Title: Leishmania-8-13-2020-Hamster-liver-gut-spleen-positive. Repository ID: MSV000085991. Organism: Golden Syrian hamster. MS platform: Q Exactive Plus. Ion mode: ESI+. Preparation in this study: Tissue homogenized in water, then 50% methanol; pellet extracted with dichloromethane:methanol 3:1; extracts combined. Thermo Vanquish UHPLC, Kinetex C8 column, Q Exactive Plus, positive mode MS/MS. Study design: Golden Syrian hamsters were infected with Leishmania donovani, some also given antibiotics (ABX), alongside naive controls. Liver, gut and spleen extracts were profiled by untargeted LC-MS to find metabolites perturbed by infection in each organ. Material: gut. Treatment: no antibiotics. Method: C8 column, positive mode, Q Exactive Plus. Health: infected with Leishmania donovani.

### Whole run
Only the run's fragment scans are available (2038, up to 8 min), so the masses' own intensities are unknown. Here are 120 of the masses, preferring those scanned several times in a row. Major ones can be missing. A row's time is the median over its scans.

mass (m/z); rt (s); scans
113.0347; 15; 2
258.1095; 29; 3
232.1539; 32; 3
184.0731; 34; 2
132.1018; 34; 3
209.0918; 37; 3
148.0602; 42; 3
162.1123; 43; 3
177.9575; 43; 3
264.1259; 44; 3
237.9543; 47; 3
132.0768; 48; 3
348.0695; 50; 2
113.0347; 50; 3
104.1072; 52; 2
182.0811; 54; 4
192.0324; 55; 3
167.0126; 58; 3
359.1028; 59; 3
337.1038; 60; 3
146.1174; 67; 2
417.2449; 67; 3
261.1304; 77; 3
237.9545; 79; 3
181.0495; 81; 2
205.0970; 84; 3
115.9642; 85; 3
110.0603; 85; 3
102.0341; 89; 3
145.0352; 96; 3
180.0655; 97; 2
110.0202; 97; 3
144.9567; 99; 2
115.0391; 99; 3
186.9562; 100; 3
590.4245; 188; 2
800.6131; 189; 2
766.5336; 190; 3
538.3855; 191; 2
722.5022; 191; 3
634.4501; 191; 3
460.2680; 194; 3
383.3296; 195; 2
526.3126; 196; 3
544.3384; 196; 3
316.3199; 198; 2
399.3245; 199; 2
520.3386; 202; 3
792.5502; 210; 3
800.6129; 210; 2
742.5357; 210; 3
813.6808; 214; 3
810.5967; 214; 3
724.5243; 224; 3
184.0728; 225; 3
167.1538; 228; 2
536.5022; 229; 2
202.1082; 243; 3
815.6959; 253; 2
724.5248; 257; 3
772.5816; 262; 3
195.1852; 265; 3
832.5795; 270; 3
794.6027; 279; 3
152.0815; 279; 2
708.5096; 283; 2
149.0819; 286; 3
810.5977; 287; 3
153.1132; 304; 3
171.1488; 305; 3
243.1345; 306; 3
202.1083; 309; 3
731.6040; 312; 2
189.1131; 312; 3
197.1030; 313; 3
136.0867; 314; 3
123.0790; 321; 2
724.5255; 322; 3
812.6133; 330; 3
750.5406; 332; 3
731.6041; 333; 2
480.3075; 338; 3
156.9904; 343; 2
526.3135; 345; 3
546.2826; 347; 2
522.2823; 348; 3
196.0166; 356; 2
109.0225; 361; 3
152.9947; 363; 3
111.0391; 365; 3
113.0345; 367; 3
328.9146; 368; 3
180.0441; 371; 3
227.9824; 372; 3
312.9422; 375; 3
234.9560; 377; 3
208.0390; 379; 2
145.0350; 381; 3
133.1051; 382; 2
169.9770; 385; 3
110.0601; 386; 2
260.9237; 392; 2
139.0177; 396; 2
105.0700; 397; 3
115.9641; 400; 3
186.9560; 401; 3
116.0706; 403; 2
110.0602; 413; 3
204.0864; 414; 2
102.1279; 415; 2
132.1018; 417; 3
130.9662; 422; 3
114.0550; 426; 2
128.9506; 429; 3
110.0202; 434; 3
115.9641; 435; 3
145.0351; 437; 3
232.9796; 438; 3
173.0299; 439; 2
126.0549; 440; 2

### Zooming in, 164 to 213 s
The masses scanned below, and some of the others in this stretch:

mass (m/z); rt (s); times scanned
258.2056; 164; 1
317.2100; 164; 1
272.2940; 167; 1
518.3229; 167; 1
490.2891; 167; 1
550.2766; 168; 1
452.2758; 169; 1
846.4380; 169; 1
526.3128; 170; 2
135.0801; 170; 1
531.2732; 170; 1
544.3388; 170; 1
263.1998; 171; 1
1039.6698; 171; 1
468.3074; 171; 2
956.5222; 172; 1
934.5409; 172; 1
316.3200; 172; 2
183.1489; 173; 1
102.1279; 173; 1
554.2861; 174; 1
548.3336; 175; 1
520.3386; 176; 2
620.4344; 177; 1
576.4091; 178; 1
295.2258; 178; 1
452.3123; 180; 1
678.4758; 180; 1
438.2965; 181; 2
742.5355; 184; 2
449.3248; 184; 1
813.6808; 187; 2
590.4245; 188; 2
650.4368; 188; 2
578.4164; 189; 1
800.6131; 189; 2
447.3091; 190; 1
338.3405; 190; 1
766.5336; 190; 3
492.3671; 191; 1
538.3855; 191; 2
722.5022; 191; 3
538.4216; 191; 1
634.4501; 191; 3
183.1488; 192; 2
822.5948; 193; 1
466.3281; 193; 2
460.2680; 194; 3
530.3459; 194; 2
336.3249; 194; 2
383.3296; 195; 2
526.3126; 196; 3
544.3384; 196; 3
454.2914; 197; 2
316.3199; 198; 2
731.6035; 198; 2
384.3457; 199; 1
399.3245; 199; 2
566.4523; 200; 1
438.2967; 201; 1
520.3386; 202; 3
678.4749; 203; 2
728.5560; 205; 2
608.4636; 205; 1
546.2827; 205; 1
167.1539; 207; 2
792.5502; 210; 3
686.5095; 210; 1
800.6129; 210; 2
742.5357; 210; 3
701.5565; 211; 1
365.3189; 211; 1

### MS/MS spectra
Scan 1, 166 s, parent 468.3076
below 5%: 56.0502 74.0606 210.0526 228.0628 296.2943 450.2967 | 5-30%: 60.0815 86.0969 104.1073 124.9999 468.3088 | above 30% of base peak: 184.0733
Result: LPC 14:0, C22H46NO7P, [M+H]+; lysophosphatidylcholine by its class-specific fragments. The spectrum gives chain length, not branching or attachment site.
Fragment ions: 468.3088 = C22H47NO7P+ precursor | 184.0733 = C5H15NO4P+ | 124.9999 = C2H6O4P+ | 104.1073 = C5H14NO+ | 86.0969 = C5H12N+ | 60.0815 = C3H10N+ | 56.0502 = C3H6N+

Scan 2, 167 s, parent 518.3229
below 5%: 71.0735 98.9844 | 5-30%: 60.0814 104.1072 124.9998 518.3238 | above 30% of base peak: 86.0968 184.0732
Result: The ion is C24H50NNaO7P+. Likely class: Glycerophospholipids. Another ion of the same compound would help confirm this.
Fragment ions: 518.3238 = C24H50NNaO7P+ precursor | 104.1072 = C5H14NO+ | 86.0968 = C5H12N+ | 60.0814 = C3H10N+

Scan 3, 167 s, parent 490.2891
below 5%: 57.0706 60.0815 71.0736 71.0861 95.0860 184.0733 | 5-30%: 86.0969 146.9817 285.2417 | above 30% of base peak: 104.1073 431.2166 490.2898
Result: Elutes with scan 1, and together they fit one molecule, C22H46NO7P, as [M+H]+ there and [M+Na]+ here. C22H46NO7P, seen as [M+Na]+: LPC 14:0. (lysophosphatidylcholine).
Fragment ions: 490.2898 = C22H46NNaO7P+ precursor | 431.2166 = C19H37NaO7P+ loss of C3H9N | 285.2417 = C17H33O3+ | 146.9817 = C2H5NaO4P+ | 104.1073 = C5H14NO+ | 86.0969 = C5H12N+

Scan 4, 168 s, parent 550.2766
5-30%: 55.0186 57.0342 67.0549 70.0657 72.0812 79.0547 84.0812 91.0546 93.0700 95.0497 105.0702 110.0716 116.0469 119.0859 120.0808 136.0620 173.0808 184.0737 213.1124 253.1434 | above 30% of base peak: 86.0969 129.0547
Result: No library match. No confident formula. Low-mass fragments fit 120.0808 C8H10N+, 119.0859 C9H11+, 105.0702 C8H9+, 95.0497 C6H7O+, 93.0700 C7H9+, 91.0546 C7H7+, 86.0969 C5H12N+, 84.0812 C5H10N+, 79.0547 C6H7+, 72.0812 C4H10N+, 70.0657 C4H8N+, 67.0549 C5H7+, 57.0342 C3H5O+, 55.0186 C3H3O+.

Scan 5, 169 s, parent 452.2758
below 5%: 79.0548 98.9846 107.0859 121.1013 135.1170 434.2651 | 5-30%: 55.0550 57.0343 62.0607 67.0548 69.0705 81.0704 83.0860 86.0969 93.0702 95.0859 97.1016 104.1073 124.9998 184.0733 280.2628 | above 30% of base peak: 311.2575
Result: The ion is C21H43NO7P+. Likely class: Glycerophospholipids.
Fragment ions: 311.2575 = C19H35O3+ | 280.2628 = C18H34NO+ | 184.0733 = C5H15NO4P+ | 135.1170 = C10H15+ | 124.9998 = C2H6O4P+ | 121.1013 = C9H13+ | 104.1073 = C5H14NO+ | 98.9846 = H4O4P+ | 97.1016 = C7H13+ | 95.0859 = C7H11+ | 93.0702 = C7H9+ | 86.0969 = C5H12N+ | 83.0860 = C6H11+ | 81.0704 = C6H9+ | 69.0705 = C5H9+ | 67.0548 = C5H7+ | 62.0607 = C2H8NO+ | 57.0343 = C3H5O+ | 55.0550 = C4H7+

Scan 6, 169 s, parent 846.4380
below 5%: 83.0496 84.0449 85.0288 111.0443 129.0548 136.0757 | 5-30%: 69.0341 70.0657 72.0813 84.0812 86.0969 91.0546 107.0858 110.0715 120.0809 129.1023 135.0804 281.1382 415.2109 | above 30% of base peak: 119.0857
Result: Best ion formula, uncertain: C48H64NO12+. Another ion of the same compound would help confirm this.
Fragment ions: 415.2109 = C24H31O6+ | 281.1382 = C15H21O5+ | 135.0804 = C9H11O+ | 120.0809 = C8H10N+ | 119.0857 = C9H11+ | 107.0858 = C8H11+ | 91.0546 = C7H7+ | 86.0969 = C5H12N+ | 84.0812 = C5H10N+ | 84.0449 = C4H6NO+ | 72.0813 = C4H10N+ | 70.0657 = C4H8N+ | 69.0341 = C4H5O+

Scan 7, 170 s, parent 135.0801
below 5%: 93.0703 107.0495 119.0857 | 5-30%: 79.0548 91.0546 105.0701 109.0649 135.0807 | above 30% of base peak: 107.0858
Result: The ion is C9H11O+. Likely class: Benzene and substituted derivatives. May be an in-source fragment.
Fragment ions: 135.0807 = C9H11O+ precursor | 109.0649 = C7H9O+ loss of C2H2 | 107.0858 = C8H11+ loss of CO | 105.0701 = C8H9+ loss of CH2O | 91.0546 = C7H7+ loss of C2H4O | 79.0548 = C6H7+ loss of C3H4O

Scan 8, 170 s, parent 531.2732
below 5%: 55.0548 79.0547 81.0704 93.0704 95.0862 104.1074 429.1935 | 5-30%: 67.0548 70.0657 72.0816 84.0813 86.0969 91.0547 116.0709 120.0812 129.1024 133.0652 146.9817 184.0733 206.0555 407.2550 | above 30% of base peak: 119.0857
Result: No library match. No confident formula. Low-mass fragments fit 120.0812 C8H10N+, 119.0857 C9H11+, 116.0709 C5H10NO2+, 91.0547 C7H7+, 86.0969 C5H12N+, 84.0813 C5H10N+, 72.0816 C4H10N+, 70.0657 C4H8N+, 67.0548 C5H7+.

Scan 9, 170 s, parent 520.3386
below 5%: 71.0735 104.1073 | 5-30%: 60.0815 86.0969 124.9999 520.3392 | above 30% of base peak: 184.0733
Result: Lipid: LPC 18:2 (C26H50NO7P, [M+H]+). Double-bond position and branching are not determined.
Fragment ions: 520.3392 = C26H51NO7P+ precursor | 184.0733 = C5H15NO4P+ | 124.9999 = C2H6O4P+ | 104.1073 = C5H14NO+ | 86.0969 = C5H12N+ | 60.0815 = C3H10N+

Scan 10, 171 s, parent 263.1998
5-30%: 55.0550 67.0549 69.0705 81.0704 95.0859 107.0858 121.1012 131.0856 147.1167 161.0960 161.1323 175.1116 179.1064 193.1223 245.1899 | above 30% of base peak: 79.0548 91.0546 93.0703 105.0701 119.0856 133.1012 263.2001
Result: Tentatively the lipid FA 17:3;O (C17H28O3, [M+H-H2O]+).
Fragment ions: 263.2001 = C17H27O2+ precursor | 245.1899 = C17H25O+ loss of H2O | 193.1223 = C12H17O2+ loss of C5H10 | 179.1064 = C11H15O2+ loss of C6H12 | 175.1116 = C12H15O+ loss of C5H12O | 161.1323 = C12H17+ | 161.0960 = C11H13O+ | 147.1167 = C11H15+ | 133.1012 = C10H13+ | 131.0856 = C10H11+ | 121.1012 = C9H13+ | 119.0856 = C9H11+ | 107.0858 = C8H11+ | 105.0701 = C8H9+ | 95.0859 = C7H11+ | 93.0703 = C7H9+ | 91.0546 = C7H7+ | 81.0704 = C6H9+ | 79.0548 = C6H7+ | 69.0705 = C5H9+ | 67.0549 = C5H7+ | 55.0550 = C4H7+

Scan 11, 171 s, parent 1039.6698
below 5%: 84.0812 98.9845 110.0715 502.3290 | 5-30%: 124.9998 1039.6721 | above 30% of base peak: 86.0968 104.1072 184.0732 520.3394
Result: Elutes with scan 9, and together they fit one molecule, C26H50NO7P, as [M+H]+ there and [2M+H]+ here. The ion is then C52H101N2O14P2+.
Fragment ions: 1039.6721 = C52H101N2O14P2+ precursor | 184.0732 = C5H15NO4P+ | 124.9998 = C2H6O4P+ | 104.1072 = C5H14NO+ | 86.0968 = C5H12N+

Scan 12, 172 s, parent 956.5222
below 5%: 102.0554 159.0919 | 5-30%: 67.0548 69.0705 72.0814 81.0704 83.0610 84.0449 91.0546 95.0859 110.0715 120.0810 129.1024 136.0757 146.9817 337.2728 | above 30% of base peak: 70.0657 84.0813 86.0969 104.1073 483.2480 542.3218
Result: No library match. No confident formula. Low-mass fragments fit 120.0810 C8H10N+, 110.0715 C5H8N3+, 104.1073 C5H14NO+, 95.0859 C7H11+, 91.0546 C7H7+, 86.0969 C5H12N+, 84.0813 C5H10N+, 84.0449 C4H6NO+, 83.0610 C4H7N2+, 81.0704 C6H9+, 72.0814 C4H10N+, 70.0657 C4H8N+, 69.0705 C5H9+, 67.0548 C5H7+.

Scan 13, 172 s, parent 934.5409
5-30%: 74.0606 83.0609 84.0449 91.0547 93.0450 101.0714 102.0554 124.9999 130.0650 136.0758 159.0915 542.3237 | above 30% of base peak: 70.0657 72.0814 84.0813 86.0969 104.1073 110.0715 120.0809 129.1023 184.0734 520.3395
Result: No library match. No confident formula. Low-mass fragments fit 159.0915 C10H11N2+, 130.0650 C9H8N+, 120.0809 C8H10N+, 104.1073 C5H14NO+, 102.0554 C4H8NO2+, 101.0714 C4H9N2O+, 93.0450 C5H5N2+, 91.0547 C7H7+, 86.0969 C5H12N+, 84.0813 C5H10N+, 84.0449 C4H6NO+, 83.0609 C4H7N2+, 74.0606 C3H8NO+, 72.0814 C4H10N+, 70.0657 C4H8N+.

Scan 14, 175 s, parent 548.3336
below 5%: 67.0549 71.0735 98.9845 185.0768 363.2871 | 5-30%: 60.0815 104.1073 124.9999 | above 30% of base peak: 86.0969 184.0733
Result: The ion is C27H51NO8P+.
Fragment ions: 184.0733 = C5H15NO4P+ | 124.9999 = C2H6O4P+ | 104.1073 = C5H14NO+ | 86.0969 = C5H12N+ | 60.0815 = C3H10N+

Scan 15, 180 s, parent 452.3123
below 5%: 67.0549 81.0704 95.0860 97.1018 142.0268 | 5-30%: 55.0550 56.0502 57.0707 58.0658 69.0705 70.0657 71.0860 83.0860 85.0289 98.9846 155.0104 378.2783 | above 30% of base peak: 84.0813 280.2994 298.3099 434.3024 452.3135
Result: [M+H]+ of LPE O-17:1, C22H46NO6P.
Fragment ions: 452.3135 = C22H47NO6P+ precursor | 434.3024 = C22H45NO5P+ loss of H2O | 378.2783 = C19H41NO4P+ loss of C3H6O2 | 298.3099 = C19H40NO+ | 280.2994 = C19H38N+ | 155.0104 = C3H8O5P+ | 142.0268 = C2H9NO4P+ | 98.9846 = H4O4P+ | 97.1018 = C7H13+ | 85.0289 = C4H5O2+ | 84.0813 = C5H10N+ | 83.0860 = C6H11+ | 71.0860 = C5H11+ | 70.0657 = C4H8N+ | 69.0705 = C5H9+ | 67.0549 = C5H7+ | 58.0658 = C3H8N+ | 57.0707 = C4H9+ | 56.0502 = C3H6N+ | 55.0550 = C4H7+

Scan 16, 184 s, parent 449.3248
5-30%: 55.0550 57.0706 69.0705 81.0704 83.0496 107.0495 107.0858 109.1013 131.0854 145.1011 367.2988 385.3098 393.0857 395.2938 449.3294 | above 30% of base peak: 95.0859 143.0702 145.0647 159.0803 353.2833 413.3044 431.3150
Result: Best ion formula, uncertain: C27H45O5+.
Fragment ions: 449.3294 = C27H45O5+ precursor | 431.3150 = C27H43O4+ loss of H2O | 413.3044 = C27H41O3+ loss of 2 H2O | 395.2938 = C27H39O2+ loss of 3 H2O | 385.3098 = C26H41O2+ loss of CH2O2 + H2O | 367.2988 = C26H39O+ | 353.2833 = C25H37O+ | 159.0803 = C11H11O+ | 145.1011 = C11H13+ | 145.0647 = C10H9O+ | 143.0702 = C7H11O3+ | 131.0854 = C10H11+ | 109.1013 = C8H13+ | 107.0858 = C8H11+ | 107.0495 = C7H7O+ | 95.0859 = C7H11+ | 83.0496 = C5H7O+ | 81.0704 = C6H9+ | 69.0705 = C5H9+ | 57.0706 = C4H9+ | 55.0550 = C4H7+

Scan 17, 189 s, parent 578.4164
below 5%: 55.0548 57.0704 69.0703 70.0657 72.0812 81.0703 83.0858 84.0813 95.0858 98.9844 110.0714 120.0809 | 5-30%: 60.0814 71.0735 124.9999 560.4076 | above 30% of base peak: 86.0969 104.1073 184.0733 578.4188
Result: Lipid: LPC 22:1 (C30H60NO7P, [M+H]+).
Fragment ions: 578.4188 = C30H61NO7P+ precursor | 560.4076 = C30H59NO6P+ loss of H2O | 184.0733 = C5H15NO4P+ | 124.9999 = C2H6O4P+ | 104.1073 = C5H14NO+ | 86.0969 = C5H12N+ | 60.0814 = C3H10N+

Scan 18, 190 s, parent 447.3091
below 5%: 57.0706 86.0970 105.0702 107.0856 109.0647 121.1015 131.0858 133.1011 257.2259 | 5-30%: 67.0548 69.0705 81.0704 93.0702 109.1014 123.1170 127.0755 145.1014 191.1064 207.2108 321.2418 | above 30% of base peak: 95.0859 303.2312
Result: The ion is C27H43O5+.
Fragment ions: 321.2418 = C20H33O3+ | 303.2312 = C20H31O2+ | 207.2108 = C15H27+ | 191.1064 = C12H15O2+ | 145.1014 = C11H13+ | 131.0858 = C10H11+ | 127.0755 = C7H11O2+ | 123.1170 = C9H15+ | 109.1014 = C8H13+ | 95.0859 = C7H11+ | 93.0702 = C7H9+ | 81.0704 = C6H9+ | 69.0705 = C5H9+ | 67.0548 = C5H7+
Possible structures for C27H42O5 [M+H]+ (probability): 0.19 CC(C)CCCC(C)C1CCC2C(=CC(=O)OC3(C)CCC(O)CC3=O)C(=O)CCC21C | 0.81 other

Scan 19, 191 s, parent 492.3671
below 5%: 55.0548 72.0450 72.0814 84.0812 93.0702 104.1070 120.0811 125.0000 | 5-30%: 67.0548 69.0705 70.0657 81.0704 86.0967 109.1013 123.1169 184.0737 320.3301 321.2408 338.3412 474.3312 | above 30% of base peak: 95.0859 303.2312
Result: Best ion formula, uncertain: C29H50NO5+.
Fragment ions: 338.3412 = C22H44NO+ | 303.2312 = C20H31O2+ | 123.1169 = C9H15+ | 109.1013 = C8H13+ | 95.0859 = C7H11+ | 86.0967 = C5H12N+ | 84.0812 = C5H10N+ | 81.0704 = C6H9+ | 70.0657 = C4H8N+ | 69.0705 = C5H9+ | 67.0548 = C5H7+

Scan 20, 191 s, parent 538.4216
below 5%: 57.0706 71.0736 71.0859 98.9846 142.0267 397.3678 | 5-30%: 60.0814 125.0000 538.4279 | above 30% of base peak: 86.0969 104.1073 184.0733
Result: Likely formula C28H60NO6P ([M+H]+, ion C28H61NO6P+). Likely class: Glycerophospholipids.
Fragment ions: 538.4279 = C28H61NO6P+ precursor | 184.0733 = C5H15NO4P+ | 125.0000 = C2H6O4P+ | 104.1073 = C5H14NO+ | 86.0969 = C5H12N+ | 60.0814 = C3H10N+

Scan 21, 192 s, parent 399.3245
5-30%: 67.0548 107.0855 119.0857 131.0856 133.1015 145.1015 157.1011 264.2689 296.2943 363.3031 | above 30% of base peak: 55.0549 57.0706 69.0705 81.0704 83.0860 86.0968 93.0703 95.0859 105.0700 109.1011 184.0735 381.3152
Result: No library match. No confident formula. Losses from the precursor: H2O to 381.3152. Low-mass fragments fit 157.1011 C12H13+, 145.1015 C11H13+, 133.1015 C10H13+, 131.0856 C10H11+, 119.0857 C9H11+, 109.1011 C8H13+, 107.0855 C8H11+, 105.0700 C8H9+, 95.0859 C7H11+, 93.0703 C7H9+, 86.0968 C5H12N+, 83.0860 C6H11+, 81.0704 C6H9+, 69.0705 C5H9+, 67.0548 C5H7+, 57.0706 C4H9+, 55.0549 C4H7+.

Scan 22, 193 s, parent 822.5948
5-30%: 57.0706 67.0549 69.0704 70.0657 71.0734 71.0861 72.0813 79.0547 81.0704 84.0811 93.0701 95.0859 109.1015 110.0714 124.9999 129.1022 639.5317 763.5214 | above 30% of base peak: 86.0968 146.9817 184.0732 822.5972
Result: The ion is C45H86NNaO8P+. Likely class: Glycerophospholipids. Another ion of the same compound would help confirm this.
Fragment ions: 822.5972 = C45H86NNaO8P+ precursor | 146.9817 = C2H5NaO4P+ | 109.1015 = C8H13+ | 95.0859 = C7H11+ | 93.0701 = C7H9+ | 86.0968 = C5H12N+ | 84.0811 = C5H10N+ | 81.0704 = C6H9+ | 79.0547 = C6H7+ | 72.0813 = C4H10N+ | 71.0861 = C5H11+ | 70.0657 = C4H8N+ | 69.0704 = C5H9+ | 67.0549 = C5H7+ | 57.0706 = C4H9+

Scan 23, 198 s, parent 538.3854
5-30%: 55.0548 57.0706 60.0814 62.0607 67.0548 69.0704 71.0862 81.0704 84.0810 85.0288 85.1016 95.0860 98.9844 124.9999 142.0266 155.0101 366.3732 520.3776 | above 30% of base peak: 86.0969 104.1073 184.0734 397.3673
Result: The ion is C27H57NO7P+. Likely class: Glycerophospholipids.
Fragment ions: 520.3776 = C27H55NO6P+ loss of H2O | 397.3673 = C25H49O3+ | 366.3732 = C24H48NO+ | 184.0734 = C5H15NO4P+ | 155.0101 = C3H8O5P+ | 142.0266 = C2H9NO4P+ | 124.9999 = C2H6O4P+ | 104.1073 = C5H14NO+ | 98.9844 = H4O4P+ | 95.0860 = C7H11+ | 86.0969 = C5H12N+ | 85.1016 = C6H13+ | 85.0288 = C4H5O2+ | 84.0810 = C5H10N+ | 81.0704 = C6H9+ | 71.0862 = C5H11+ | 69.0704 = C5H9+ | 67.0548 = C5H7+ | 62.0607 = C2H8NO+ | 60.0814 = C3H10N+ | 57.0706 = C4H9+ | 55.0548 = C4H7+

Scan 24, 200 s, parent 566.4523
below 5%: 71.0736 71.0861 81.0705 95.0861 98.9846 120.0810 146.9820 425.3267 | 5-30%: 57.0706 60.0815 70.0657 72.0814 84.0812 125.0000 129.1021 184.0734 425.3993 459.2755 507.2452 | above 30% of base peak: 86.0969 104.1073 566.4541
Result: Likely formula C30H64NO6P ([M+H]+, ion C30H65NO6P+). Likely class: Glycerophospholipids.
Fragment ions: 566.4541 = C30H65NO6P+ precursor | 425.3993 = C27H53O3+ | 184.0734 = C5H15NO4P+ | 125.0000 = C2H6O4P+ | 104.1073 = C5H14NO+ | 86.0969 = C5H12N+ | 84.0812 = C5H10N+ | 72.0814 = C4H10N+ | 70.0657 = C4H8N+ | 60.0815 = C3H10N+ | 57.0706 = C4H9+

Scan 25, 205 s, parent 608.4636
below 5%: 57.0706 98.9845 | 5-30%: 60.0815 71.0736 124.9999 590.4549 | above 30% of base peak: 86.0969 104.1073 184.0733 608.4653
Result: lysophosphatidylcholine; LPC 24:0; C32H66NO7P; [M+H]+. The spectrum gives chain length, not branching or attachment site.
Fragment ions: 608.4653 = C32H67NO7P+ precursor | 590.4549 = C32H65NO6P+ loss of H2O | 184.0733 = C5H15NO4P+ | 124.9999 = C2H6O4P+ | 104.1073 = C5H14NO+ | 98.9845 = H4O4P+ | 86.0969 = C5H12N+ | 60.0815 = C3H10N+

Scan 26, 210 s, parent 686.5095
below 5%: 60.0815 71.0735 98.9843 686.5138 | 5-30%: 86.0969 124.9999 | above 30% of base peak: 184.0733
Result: ether phosphatidylcholine; PC O-30:3; C38H72NO7P; [M+H]+. Sum composition; the individual chains are not resolved.
Fragment ions: 686.5138 = C38H73NO7P+ precursor | 184.0733 = C5H15NO4P+ | 124.9999 = C2H6O4P+ | 86.0969 = C5H12N+ | 60.0815 = C3H10N+

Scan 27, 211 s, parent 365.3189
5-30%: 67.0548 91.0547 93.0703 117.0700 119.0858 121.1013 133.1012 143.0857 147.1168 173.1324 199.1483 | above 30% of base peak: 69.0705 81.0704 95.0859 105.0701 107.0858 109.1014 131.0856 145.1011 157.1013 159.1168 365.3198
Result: The ion is C27H41+. Likely class: Steroids and steroid derivatives.
Fragment ions: 365.3198 = C27H41+ precursor | 199.1483 = C15H19+ | 173.1324 = C13H17+ | 159.1168 = C12H15+ | 157.1013 = C12H13+ | 147.1168 = C11H15+ | 145.1011 = C11H13+ | 143.0857 = C11H11+ | 133.1012 = C10H13+ | 131.0856 = C10H11+ | 121.1013 = C9H13+ | 119.0858 = C9H11+ | 117.0700 = C9H9+ | 109.1014 = C8H13+ | 107.0858 = C8H11+ | 105.0701 = C8H9+ | 95.0859 = C7H11+ | 93.0703 = C7H9+ | 91.0547 = C7H7+ | 81.0704 = C6H9+ | 69.0705 = C5H9+ | 67.0548 = C5H7+
Possible structures for C27H44O2 [M+H-2H2O]+ (probability): 0.09 CC(C)=CCCC(C)C1CCC2C3C(O)C=C4CC(O)CCC4(C)C3CCC12C | 0.04 cholesta-5,7-dien-3beta,25-diol, CC(CCCC(C)(C)O)C1CCC2C3=CC=C4CC(O)CCC4(C)C3CCC21C | 0.87 other

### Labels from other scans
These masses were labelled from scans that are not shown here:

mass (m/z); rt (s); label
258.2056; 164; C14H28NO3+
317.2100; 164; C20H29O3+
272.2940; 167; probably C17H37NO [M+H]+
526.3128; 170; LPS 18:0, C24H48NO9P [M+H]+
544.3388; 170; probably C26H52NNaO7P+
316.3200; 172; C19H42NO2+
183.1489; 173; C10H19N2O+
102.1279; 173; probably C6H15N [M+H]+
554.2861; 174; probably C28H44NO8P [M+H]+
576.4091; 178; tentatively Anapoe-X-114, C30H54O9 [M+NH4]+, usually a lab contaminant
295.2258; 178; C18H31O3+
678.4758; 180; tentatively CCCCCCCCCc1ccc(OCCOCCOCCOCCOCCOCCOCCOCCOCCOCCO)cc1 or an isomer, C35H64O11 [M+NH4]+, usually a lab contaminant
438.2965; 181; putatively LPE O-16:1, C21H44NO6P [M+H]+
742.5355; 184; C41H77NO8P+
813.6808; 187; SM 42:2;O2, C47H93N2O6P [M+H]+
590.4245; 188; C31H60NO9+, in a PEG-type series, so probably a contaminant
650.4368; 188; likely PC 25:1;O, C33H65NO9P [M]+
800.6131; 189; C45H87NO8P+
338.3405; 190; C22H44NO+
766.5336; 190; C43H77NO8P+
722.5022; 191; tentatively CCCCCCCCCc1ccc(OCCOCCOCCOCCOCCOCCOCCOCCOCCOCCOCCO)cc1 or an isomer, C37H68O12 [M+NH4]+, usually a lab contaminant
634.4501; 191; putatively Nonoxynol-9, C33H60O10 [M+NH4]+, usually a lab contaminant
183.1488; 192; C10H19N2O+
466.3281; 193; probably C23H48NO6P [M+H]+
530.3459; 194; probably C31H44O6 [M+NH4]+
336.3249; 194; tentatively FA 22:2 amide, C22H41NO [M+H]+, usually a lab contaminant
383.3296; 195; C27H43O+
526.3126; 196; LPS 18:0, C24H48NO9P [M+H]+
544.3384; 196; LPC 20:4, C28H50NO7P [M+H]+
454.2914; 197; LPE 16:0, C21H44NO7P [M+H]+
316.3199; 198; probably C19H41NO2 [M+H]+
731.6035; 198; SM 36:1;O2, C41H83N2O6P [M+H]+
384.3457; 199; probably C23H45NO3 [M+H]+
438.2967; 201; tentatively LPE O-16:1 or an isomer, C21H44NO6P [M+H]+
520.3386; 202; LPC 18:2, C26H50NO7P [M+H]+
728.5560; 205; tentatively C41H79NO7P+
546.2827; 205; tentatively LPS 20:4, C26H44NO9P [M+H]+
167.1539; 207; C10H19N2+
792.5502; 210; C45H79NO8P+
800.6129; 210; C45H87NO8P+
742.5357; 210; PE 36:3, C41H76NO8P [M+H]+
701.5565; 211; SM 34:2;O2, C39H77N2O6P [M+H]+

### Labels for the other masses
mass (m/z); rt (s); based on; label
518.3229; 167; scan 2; probably C24H50NNaO7P+
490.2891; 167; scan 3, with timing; probably [M+Na]+ of the molecule that gives 468.3074 (LPC 14:0)
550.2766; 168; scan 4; unknown
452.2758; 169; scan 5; C21H43NO7P+
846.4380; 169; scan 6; tentatively C48H64NO12+
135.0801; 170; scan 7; C9H11O+
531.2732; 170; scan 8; unknown
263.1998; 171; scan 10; tentatively FA 17:3;O, C17H28O3 [M+H-H2O]+
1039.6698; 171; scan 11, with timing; probably [2M+H]+ of the molecule that gives 520.3386 (LPC 18:2)
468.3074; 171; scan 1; LPC 14:0, C22H46NO7P [M+H]+
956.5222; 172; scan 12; unknown
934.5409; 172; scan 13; unknown
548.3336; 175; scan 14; C27H51NO8P+
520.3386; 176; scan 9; LPC 18:2, C26H50NO7P [M+H]+
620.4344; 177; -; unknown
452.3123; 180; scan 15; LPE O-17:1, C22H46NO6P [M+H]+
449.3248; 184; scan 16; tentatively C27H45O5+
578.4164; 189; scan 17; LPC 22:1, C30H60NO7P [M+H]+
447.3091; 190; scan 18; C27H43O5+
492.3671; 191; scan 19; tentatively C29H50NO5+
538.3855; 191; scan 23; C27H57NO7P+
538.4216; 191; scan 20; probably C28H60NO6P [M+H]+
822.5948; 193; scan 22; probably C45H86NNaO8P+
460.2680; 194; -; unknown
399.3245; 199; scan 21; unknown
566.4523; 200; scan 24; probably C30H64NO6P [M+H]+
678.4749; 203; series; probably a PEG-type polymer or detergent, one of a series 44.026 Da apart in neutral mass
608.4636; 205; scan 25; LPC 24:0, C32H66NO7P [M+H]+
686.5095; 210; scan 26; PC O-30:3, C38H72NO7P [M+H]+
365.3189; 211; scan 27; C27H41+

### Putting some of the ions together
- At 171 s, 2 masses probably come from one molecule, LPC 14:0 (C22H46NO7P): 468.3074 [M+H]+ and 490.2891 [M+Na]+.
- At 176 s, 2 masses probably come from one molecule, LPC 18:2 (C26H50NO7P): 520.3386 [M+H]+ and 1039.6698 [2M+H]+.